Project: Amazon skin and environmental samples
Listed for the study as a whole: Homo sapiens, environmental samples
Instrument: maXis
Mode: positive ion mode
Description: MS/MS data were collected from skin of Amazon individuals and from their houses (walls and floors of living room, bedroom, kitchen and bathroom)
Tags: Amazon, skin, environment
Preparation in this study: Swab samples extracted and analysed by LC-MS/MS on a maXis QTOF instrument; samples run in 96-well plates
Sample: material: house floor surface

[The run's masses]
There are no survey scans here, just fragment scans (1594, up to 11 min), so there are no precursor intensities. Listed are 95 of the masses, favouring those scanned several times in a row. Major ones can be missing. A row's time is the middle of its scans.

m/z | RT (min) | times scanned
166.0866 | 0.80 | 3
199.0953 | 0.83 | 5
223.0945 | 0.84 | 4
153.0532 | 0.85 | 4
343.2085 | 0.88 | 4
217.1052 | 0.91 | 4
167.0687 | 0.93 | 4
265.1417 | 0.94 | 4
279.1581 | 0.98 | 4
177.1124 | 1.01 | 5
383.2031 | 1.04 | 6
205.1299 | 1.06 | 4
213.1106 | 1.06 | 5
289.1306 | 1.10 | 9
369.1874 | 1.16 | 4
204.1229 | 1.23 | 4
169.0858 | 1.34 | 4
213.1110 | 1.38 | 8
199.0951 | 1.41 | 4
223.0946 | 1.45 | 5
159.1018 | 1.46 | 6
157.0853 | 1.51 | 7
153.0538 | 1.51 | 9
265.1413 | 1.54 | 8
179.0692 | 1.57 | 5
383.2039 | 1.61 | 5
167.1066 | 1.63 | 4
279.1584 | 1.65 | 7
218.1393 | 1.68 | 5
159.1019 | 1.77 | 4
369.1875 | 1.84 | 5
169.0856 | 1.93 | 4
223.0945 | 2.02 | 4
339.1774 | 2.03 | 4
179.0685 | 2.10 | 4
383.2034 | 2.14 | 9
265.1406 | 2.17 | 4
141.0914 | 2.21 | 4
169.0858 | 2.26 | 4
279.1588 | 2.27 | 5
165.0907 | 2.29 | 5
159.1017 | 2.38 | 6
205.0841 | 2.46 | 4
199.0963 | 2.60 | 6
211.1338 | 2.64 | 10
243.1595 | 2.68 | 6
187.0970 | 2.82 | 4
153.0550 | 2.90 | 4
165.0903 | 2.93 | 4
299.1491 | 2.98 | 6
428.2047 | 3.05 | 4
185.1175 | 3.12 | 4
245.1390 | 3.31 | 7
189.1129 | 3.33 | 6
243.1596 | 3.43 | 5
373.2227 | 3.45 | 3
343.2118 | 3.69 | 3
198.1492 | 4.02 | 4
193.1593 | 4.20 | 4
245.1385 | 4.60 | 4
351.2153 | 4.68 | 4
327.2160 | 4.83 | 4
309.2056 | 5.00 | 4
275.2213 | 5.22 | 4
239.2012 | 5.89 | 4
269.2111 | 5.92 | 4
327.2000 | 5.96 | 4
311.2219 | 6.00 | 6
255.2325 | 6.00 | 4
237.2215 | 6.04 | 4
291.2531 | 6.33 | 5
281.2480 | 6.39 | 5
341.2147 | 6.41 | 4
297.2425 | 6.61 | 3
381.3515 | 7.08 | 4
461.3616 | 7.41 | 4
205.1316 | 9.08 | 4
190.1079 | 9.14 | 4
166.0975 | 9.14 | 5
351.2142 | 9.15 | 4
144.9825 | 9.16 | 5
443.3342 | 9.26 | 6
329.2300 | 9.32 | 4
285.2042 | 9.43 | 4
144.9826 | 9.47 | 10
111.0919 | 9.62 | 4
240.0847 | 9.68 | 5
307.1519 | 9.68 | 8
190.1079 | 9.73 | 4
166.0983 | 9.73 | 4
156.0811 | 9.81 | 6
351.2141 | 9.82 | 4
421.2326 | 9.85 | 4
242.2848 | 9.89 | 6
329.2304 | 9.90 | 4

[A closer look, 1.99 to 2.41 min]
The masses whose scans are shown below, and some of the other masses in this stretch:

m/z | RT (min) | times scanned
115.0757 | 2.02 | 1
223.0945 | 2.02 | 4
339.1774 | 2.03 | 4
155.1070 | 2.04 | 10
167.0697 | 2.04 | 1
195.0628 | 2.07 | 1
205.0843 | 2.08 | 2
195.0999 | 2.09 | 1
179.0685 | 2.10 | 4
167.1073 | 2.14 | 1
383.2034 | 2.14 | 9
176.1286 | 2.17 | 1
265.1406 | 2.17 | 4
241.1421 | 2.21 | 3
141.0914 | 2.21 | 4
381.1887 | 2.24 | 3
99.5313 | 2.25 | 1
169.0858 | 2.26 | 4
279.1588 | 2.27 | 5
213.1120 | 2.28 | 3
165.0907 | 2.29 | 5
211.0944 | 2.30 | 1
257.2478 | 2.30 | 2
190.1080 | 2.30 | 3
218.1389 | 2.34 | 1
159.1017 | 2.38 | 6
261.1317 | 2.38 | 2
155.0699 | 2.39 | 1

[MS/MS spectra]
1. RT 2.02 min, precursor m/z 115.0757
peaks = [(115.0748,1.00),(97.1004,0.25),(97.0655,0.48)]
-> The ion is C6H11O2+.
Structure candidates for C6H10O2 [M+H]+, most likely first: Gamma-Caprolactone, CCC1CCC(=O)O1 (0.10); none of these (0.90)
Peak assignments: 115.0748: C6H11O2+ precursor; 97.0655: C6H9O+ (H2O lost)

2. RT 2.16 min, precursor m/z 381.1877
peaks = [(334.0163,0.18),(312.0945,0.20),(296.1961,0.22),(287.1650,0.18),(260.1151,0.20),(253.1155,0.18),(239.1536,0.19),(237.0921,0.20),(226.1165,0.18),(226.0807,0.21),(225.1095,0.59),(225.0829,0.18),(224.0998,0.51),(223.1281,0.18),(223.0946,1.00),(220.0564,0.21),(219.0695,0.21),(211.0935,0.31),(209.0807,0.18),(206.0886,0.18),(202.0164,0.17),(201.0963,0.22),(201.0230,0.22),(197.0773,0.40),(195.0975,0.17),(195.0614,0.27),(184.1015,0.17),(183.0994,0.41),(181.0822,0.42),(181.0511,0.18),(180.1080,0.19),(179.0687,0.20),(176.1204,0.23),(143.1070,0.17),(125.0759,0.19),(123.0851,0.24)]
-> By mass alone: 143.1070 C8H15O2+.

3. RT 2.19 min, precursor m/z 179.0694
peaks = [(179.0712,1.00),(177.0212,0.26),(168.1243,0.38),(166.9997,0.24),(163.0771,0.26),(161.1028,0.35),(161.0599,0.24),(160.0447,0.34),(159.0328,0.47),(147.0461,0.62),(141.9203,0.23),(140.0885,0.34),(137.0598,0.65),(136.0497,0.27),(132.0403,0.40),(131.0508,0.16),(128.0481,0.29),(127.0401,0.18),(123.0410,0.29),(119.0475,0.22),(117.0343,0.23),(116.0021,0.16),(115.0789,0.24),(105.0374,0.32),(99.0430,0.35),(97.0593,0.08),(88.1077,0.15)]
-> Ion formula probably C10H11O3+. May be an in-source fragment. Some main peaks are unassigned, so the spectrum may be mixed.

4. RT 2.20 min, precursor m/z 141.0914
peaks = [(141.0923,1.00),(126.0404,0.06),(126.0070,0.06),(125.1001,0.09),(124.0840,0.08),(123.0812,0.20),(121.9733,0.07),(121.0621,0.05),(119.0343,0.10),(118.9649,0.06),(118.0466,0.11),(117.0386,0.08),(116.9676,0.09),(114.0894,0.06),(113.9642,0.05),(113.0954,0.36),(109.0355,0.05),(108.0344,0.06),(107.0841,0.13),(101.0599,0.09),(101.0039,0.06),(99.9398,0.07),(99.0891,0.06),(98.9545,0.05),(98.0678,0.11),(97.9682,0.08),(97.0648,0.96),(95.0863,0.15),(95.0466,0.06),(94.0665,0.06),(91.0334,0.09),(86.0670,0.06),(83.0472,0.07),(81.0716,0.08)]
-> The ion is C8H13O2+. This scan alone may not settle the call.
Peak assignments: 141.0923: C8H13O2+ precursor; 123.0812: C8H11O+ (H2O lost); 113.0954: C7H13O+ (CO lost); 101.0599: C5H9O2+ (C3H4 lost); 97.0648: C6H9O+ (C2H4O lost); 95.0863: C7H11+ (CH2O2 lost)

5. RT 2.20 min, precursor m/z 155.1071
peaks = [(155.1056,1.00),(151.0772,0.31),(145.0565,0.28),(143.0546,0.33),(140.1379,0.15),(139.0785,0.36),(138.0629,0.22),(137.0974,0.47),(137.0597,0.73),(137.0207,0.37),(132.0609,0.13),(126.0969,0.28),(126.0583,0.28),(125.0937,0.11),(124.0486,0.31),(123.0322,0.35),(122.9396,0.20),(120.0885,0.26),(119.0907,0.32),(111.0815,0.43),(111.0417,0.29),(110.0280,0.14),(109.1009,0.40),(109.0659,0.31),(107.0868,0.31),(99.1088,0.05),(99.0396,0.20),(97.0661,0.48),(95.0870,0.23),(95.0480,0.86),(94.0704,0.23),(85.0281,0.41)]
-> The ion is C9H15O2+. This scan alone may not settle the call.

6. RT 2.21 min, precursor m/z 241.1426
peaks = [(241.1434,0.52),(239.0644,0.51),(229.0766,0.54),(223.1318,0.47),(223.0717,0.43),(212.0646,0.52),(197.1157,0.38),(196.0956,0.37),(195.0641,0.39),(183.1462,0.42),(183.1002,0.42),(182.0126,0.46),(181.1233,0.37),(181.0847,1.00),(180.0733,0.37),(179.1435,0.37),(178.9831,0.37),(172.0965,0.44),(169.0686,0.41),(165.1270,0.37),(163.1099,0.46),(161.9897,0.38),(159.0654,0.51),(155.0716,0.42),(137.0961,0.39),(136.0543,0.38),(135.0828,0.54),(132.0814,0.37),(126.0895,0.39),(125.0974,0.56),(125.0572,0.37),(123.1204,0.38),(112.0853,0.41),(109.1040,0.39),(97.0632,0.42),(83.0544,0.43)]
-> Ion formula probably C13H21O4+. This scan alone may not settle the call. Some main peaks are unassigned, so the spectrum may be mixed.

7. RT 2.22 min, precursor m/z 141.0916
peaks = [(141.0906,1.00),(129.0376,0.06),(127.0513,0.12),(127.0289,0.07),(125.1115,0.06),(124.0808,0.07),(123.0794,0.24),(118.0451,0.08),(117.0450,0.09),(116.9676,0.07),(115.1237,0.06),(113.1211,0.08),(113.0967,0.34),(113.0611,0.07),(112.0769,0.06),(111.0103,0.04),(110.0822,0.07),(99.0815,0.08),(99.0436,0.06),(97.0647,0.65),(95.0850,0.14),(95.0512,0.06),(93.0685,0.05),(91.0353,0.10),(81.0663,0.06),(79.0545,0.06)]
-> The ion is C8H13O2+. This scan alone may not settle the call.
Peak assignments: 141.0906: C8H13O2+ precursor; 123.0794: C8H11O+ (H2O lost); 113.0967: C7H13O+ (CO lost); 99.0815: C6H11O+ (C2H2O lost); 99.0436: C5H7O2+ (C3H6 lost); 97.0647: C6H9O+ (C2H4O lost); 95.0850: C7H11+ (CH2O2 lost); 79.0545: C6H7+ (C2H6O2 lost)

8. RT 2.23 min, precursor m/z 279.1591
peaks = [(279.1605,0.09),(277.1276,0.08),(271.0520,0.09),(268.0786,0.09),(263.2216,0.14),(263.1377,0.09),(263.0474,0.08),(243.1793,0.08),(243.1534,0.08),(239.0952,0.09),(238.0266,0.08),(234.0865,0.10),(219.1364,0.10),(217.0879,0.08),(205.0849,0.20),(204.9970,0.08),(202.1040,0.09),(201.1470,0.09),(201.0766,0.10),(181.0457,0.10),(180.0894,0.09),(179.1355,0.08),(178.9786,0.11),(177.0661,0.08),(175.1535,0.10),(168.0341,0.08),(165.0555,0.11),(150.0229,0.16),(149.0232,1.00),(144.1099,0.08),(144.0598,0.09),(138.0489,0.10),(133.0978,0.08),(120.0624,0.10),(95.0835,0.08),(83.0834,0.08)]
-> Tentatively Dibutyl phthalate, CCCCOC(=O)c1ccccc1C(=O)OCCCC or a related isomer (C16H22O4, [M+H]+). Likely class: Benzene and substituted derivatives.
Structure candidates for C16H22O4 [M+H]+, most likely first: Dibutyl phthalate, CCCCOC(=O)c1ccccc1C(=O)OCCCC (0.24); Butyl isobutyl phthalate, CCCCOC(=O)c1ccccc1C(=O)OCC(C)C (0.12); none of these (0.64)
Peak assignments: 279.1605: C16H23O4+ precursor; 205.0849: C12H13O3+ (C4H10O lost); 165.0555: C9H9O3+; 149.0232: C8H5O3+

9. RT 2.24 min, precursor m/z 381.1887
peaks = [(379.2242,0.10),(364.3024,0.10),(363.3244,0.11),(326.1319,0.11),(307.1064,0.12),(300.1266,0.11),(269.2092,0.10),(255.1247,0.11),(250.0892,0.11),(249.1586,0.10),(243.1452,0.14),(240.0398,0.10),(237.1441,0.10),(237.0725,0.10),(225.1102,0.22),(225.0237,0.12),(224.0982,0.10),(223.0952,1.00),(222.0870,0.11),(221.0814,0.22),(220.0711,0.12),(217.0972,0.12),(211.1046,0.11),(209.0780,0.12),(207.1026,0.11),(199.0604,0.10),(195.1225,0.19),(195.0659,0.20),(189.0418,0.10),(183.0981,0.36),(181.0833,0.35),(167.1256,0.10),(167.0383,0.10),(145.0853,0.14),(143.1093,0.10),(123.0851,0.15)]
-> Ion formula probably C18H30NaO7+. This spectrum alone may not be enough to confirm it.
Peak assignments: 237.0725: C10H14NaO5+; 225.1102: C10H18NaO4+; 220.0711: C10H13NaO4+•; 209.0780: C9H14NaO4+; 207.1026: C12H15O3+; 199.0604: C9H11O5+; 195.1225: C8H19O5+; 195.0659: C10H11O4+; 183.0981: C8H16NaO3+; 181.0833: C8H14NaO3+; 145.0853: C7H13O3+

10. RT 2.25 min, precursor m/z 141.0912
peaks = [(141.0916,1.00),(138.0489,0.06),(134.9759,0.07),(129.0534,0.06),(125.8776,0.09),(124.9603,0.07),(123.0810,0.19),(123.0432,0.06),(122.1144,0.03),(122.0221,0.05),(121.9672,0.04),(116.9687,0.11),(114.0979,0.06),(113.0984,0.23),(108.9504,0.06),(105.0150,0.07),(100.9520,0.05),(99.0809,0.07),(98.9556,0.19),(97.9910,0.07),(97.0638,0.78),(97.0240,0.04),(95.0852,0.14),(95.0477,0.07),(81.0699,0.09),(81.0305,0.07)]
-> The ion is C8H13O2+.
Peak assignments: 141.0916: C8H13O2+ precursor; 123.0810: C8H11O+ (H2O lost); 99.0809: C6H11O+ (C2H2O lost); 97.0638: C6H9O+ (C2H4O lost); 95.0852: C7H11+ (CH2O2 lost); 81.0699: C6H9+ (C2H4O2 lost)

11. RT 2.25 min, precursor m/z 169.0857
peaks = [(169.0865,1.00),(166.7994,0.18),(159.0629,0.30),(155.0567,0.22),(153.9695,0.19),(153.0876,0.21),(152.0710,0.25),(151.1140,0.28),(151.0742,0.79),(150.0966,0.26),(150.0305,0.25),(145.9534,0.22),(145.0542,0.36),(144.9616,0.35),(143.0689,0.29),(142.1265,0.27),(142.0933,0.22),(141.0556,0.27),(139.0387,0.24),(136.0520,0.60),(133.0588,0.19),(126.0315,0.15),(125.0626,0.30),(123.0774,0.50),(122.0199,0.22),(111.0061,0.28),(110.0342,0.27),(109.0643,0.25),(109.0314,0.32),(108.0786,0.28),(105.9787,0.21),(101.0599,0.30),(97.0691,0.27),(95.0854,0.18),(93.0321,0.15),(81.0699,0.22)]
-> The ion is C9H13O3+.

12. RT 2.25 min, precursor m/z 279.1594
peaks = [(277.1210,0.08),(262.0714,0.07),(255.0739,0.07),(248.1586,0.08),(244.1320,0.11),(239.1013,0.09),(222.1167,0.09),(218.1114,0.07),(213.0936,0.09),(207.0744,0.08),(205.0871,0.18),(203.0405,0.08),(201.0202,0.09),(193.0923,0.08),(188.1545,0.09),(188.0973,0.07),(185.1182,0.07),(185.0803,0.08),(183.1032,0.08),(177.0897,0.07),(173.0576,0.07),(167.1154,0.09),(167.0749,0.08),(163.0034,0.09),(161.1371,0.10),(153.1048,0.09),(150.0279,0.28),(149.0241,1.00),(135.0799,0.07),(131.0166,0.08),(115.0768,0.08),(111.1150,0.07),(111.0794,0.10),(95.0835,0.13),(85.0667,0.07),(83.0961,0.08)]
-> Tentatively Dibutyl phthalate, CCCCOC(=O)c1ccccc1C(=O)OCCCC or a related isomer (C16H22O4, [M+H]+). Likely class: Benzene and substituted derivatives.
Structure candidates for C16H22O4 [M+H]+, most likely first: Dibutyl phthalate, CCCCOC(=O)c1ccccc1C(=O)OCCCC (0.24); Butyl isobutyl phthalate, CCCCOC(=O)c1ccccc1C(=O)OCC(C)C (0.12); none of these (0.64)
Peak assignments: 205.0871: C12H13O3+ (C4H10O lost); 185.1182: C10H17O3+ (C6H6O lost); 185.0803: C9H13O4+ (C7H10 lost); 149.0241: C8H5O3+; 135.0799: C9H11O+; 111.0794: C7H11O+

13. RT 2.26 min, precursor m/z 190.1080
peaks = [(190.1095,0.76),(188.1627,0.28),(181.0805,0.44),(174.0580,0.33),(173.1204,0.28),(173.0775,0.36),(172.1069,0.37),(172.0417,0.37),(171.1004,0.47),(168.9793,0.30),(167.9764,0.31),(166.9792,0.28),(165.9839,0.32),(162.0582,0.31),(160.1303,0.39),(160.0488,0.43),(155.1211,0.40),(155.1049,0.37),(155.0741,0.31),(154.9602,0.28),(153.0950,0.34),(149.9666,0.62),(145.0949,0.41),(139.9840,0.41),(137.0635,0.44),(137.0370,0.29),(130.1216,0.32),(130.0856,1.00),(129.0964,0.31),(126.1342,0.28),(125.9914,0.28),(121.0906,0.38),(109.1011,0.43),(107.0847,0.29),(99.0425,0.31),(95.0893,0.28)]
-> Losses from the precursor: C2H4O2 to 130.0856.

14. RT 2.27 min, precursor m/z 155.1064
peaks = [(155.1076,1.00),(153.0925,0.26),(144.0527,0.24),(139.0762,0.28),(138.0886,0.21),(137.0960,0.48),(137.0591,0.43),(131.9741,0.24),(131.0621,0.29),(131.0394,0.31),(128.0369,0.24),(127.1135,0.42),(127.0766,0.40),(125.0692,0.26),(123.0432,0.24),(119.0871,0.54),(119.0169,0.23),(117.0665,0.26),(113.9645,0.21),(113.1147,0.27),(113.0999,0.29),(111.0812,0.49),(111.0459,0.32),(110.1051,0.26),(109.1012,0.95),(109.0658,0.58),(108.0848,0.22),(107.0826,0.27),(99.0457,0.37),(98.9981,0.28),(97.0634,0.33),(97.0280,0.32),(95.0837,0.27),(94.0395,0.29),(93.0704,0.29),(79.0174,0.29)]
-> The ion is C9H15O2+. This scan alone may not settle the call.

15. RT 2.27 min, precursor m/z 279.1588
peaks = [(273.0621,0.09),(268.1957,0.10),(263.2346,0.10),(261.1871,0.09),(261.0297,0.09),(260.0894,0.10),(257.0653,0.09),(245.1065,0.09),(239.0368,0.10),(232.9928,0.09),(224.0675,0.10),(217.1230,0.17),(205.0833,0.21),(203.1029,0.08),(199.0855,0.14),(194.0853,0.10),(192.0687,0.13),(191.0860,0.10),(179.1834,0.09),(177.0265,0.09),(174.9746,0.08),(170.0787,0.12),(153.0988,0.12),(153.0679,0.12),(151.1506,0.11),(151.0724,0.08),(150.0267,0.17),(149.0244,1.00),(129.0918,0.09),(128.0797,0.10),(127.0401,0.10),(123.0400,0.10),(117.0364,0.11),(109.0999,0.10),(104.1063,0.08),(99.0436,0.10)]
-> C16H23O4+; most likely C16H22O4 as [M+H]+. No structure assigned.

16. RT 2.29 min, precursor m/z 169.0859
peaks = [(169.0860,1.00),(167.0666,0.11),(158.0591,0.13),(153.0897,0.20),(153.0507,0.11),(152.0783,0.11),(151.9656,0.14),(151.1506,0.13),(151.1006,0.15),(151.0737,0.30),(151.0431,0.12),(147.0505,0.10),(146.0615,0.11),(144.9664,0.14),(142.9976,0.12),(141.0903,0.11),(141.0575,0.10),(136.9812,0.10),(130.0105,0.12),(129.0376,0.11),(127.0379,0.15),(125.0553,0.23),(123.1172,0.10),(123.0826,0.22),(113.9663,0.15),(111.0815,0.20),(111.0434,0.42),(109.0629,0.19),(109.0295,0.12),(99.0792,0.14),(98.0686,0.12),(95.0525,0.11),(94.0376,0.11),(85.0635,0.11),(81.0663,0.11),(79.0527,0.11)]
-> C9H13O3+; most likely C9H12O3 as [M+H]+. No structure assigned.

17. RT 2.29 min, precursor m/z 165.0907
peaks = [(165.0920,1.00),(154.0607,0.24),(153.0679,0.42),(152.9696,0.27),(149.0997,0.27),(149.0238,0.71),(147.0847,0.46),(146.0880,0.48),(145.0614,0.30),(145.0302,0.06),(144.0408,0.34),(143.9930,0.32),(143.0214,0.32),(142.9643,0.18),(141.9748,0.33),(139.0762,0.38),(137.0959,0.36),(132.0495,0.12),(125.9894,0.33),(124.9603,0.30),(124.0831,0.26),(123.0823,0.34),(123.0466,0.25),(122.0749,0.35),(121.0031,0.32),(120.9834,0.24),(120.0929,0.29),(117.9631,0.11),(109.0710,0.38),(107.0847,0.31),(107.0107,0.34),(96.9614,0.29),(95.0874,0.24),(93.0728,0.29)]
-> Ion formula probably C10H13O2+. Some main peaks are unassigned, so the spectrum may be mixed.

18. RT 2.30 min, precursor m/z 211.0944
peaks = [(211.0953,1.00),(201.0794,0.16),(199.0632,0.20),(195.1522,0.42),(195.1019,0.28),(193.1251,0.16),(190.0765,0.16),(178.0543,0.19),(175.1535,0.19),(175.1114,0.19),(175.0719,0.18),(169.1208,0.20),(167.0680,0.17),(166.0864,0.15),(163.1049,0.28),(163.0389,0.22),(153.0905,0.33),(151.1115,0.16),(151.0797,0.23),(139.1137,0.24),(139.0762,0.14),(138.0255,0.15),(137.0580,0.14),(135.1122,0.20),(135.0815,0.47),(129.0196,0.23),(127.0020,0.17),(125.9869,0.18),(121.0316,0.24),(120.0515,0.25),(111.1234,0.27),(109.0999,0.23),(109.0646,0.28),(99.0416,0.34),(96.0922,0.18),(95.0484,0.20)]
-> Ion formula probably C9H16NaO4+. This scan alone may not settle the call. Some main peaks are unassigned, so the spectrum may be mixed.

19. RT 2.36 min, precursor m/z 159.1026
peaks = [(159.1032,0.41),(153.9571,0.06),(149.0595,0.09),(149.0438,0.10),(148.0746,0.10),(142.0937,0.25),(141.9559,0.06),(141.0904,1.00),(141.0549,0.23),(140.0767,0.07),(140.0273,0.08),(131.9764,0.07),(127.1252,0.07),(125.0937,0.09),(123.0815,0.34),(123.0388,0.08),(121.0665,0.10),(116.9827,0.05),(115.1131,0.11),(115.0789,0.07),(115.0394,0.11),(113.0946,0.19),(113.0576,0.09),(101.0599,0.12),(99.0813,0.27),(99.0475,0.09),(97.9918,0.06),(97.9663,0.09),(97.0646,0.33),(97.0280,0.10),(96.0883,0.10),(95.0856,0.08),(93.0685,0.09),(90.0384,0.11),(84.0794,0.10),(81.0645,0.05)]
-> The ion is C8H15O3+.
Peak assignments: 159.1032: C8H15O3+ precursor; 141.0904: C8H13O2+ (H2O lost); 123.0815: C8H11O+ (2 H2O lost); 115.0394: C5H7O3+ (C3H8 lost); 101.0599: C5H9O2+ (C3H6O lost); 99.0813: C6H11O+ (C2H4O2 lost); 97.0646: C6H9O+ (C2H6O2 lost); 97.0280: C5H5O2+; 95.0856: C7H11+ (CH2O2 + H2O lost)

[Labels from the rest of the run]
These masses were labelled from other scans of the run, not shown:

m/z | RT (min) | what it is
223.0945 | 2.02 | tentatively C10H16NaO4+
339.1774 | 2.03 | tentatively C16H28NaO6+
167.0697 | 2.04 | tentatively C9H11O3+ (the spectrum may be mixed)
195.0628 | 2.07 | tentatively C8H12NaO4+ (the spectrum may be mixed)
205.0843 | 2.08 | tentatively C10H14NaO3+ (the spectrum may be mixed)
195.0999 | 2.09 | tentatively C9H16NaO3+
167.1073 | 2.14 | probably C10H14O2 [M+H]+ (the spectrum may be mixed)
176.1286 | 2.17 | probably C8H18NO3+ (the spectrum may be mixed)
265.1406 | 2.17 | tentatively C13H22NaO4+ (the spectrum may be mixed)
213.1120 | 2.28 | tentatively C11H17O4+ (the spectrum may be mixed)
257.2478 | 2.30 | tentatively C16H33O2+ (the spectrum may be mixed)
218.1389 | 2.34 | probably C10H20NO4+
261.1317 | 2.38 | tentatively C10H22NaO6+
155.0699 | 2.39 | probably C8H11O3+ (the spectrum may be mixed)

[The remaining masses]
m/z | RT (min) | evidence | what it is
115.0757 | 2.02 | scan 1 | C6H11O2+
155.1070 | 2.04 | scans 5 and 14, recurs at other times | probably C9H15O2+ (perhaps background, or a peak's tail)
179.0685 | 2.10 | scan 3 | tentatively C10H11O3+ (the spectrum may be mixed)
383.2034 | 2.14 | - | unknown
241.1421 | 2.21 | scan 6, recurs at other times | tentatively C13H21O4+ (the spectrum may be mixed) (perhaps background, or a peak's tail)
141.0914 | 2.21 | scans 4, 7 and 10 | probably C8H13O2+
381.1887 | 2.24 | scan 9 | tentatively C18H30NaO7+
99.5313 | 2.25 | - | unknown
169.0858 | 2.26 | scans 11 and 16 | probably C9H12O3 [M+H]+
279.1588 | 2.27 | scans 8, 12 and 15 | tentatively Dibutyl phthalate or an isomer, C16H22O4 [M+H]+, usually a lab contaminant
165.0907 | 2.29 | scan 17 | tentatively C10H13O2+ (the spectrum may be mixed)
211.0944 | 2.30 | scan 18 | tentatively C9H16NaO4+ (the spectrum may be mixed)
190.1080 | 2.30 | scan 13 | unknown
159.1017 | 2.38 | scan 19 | C8H15O3+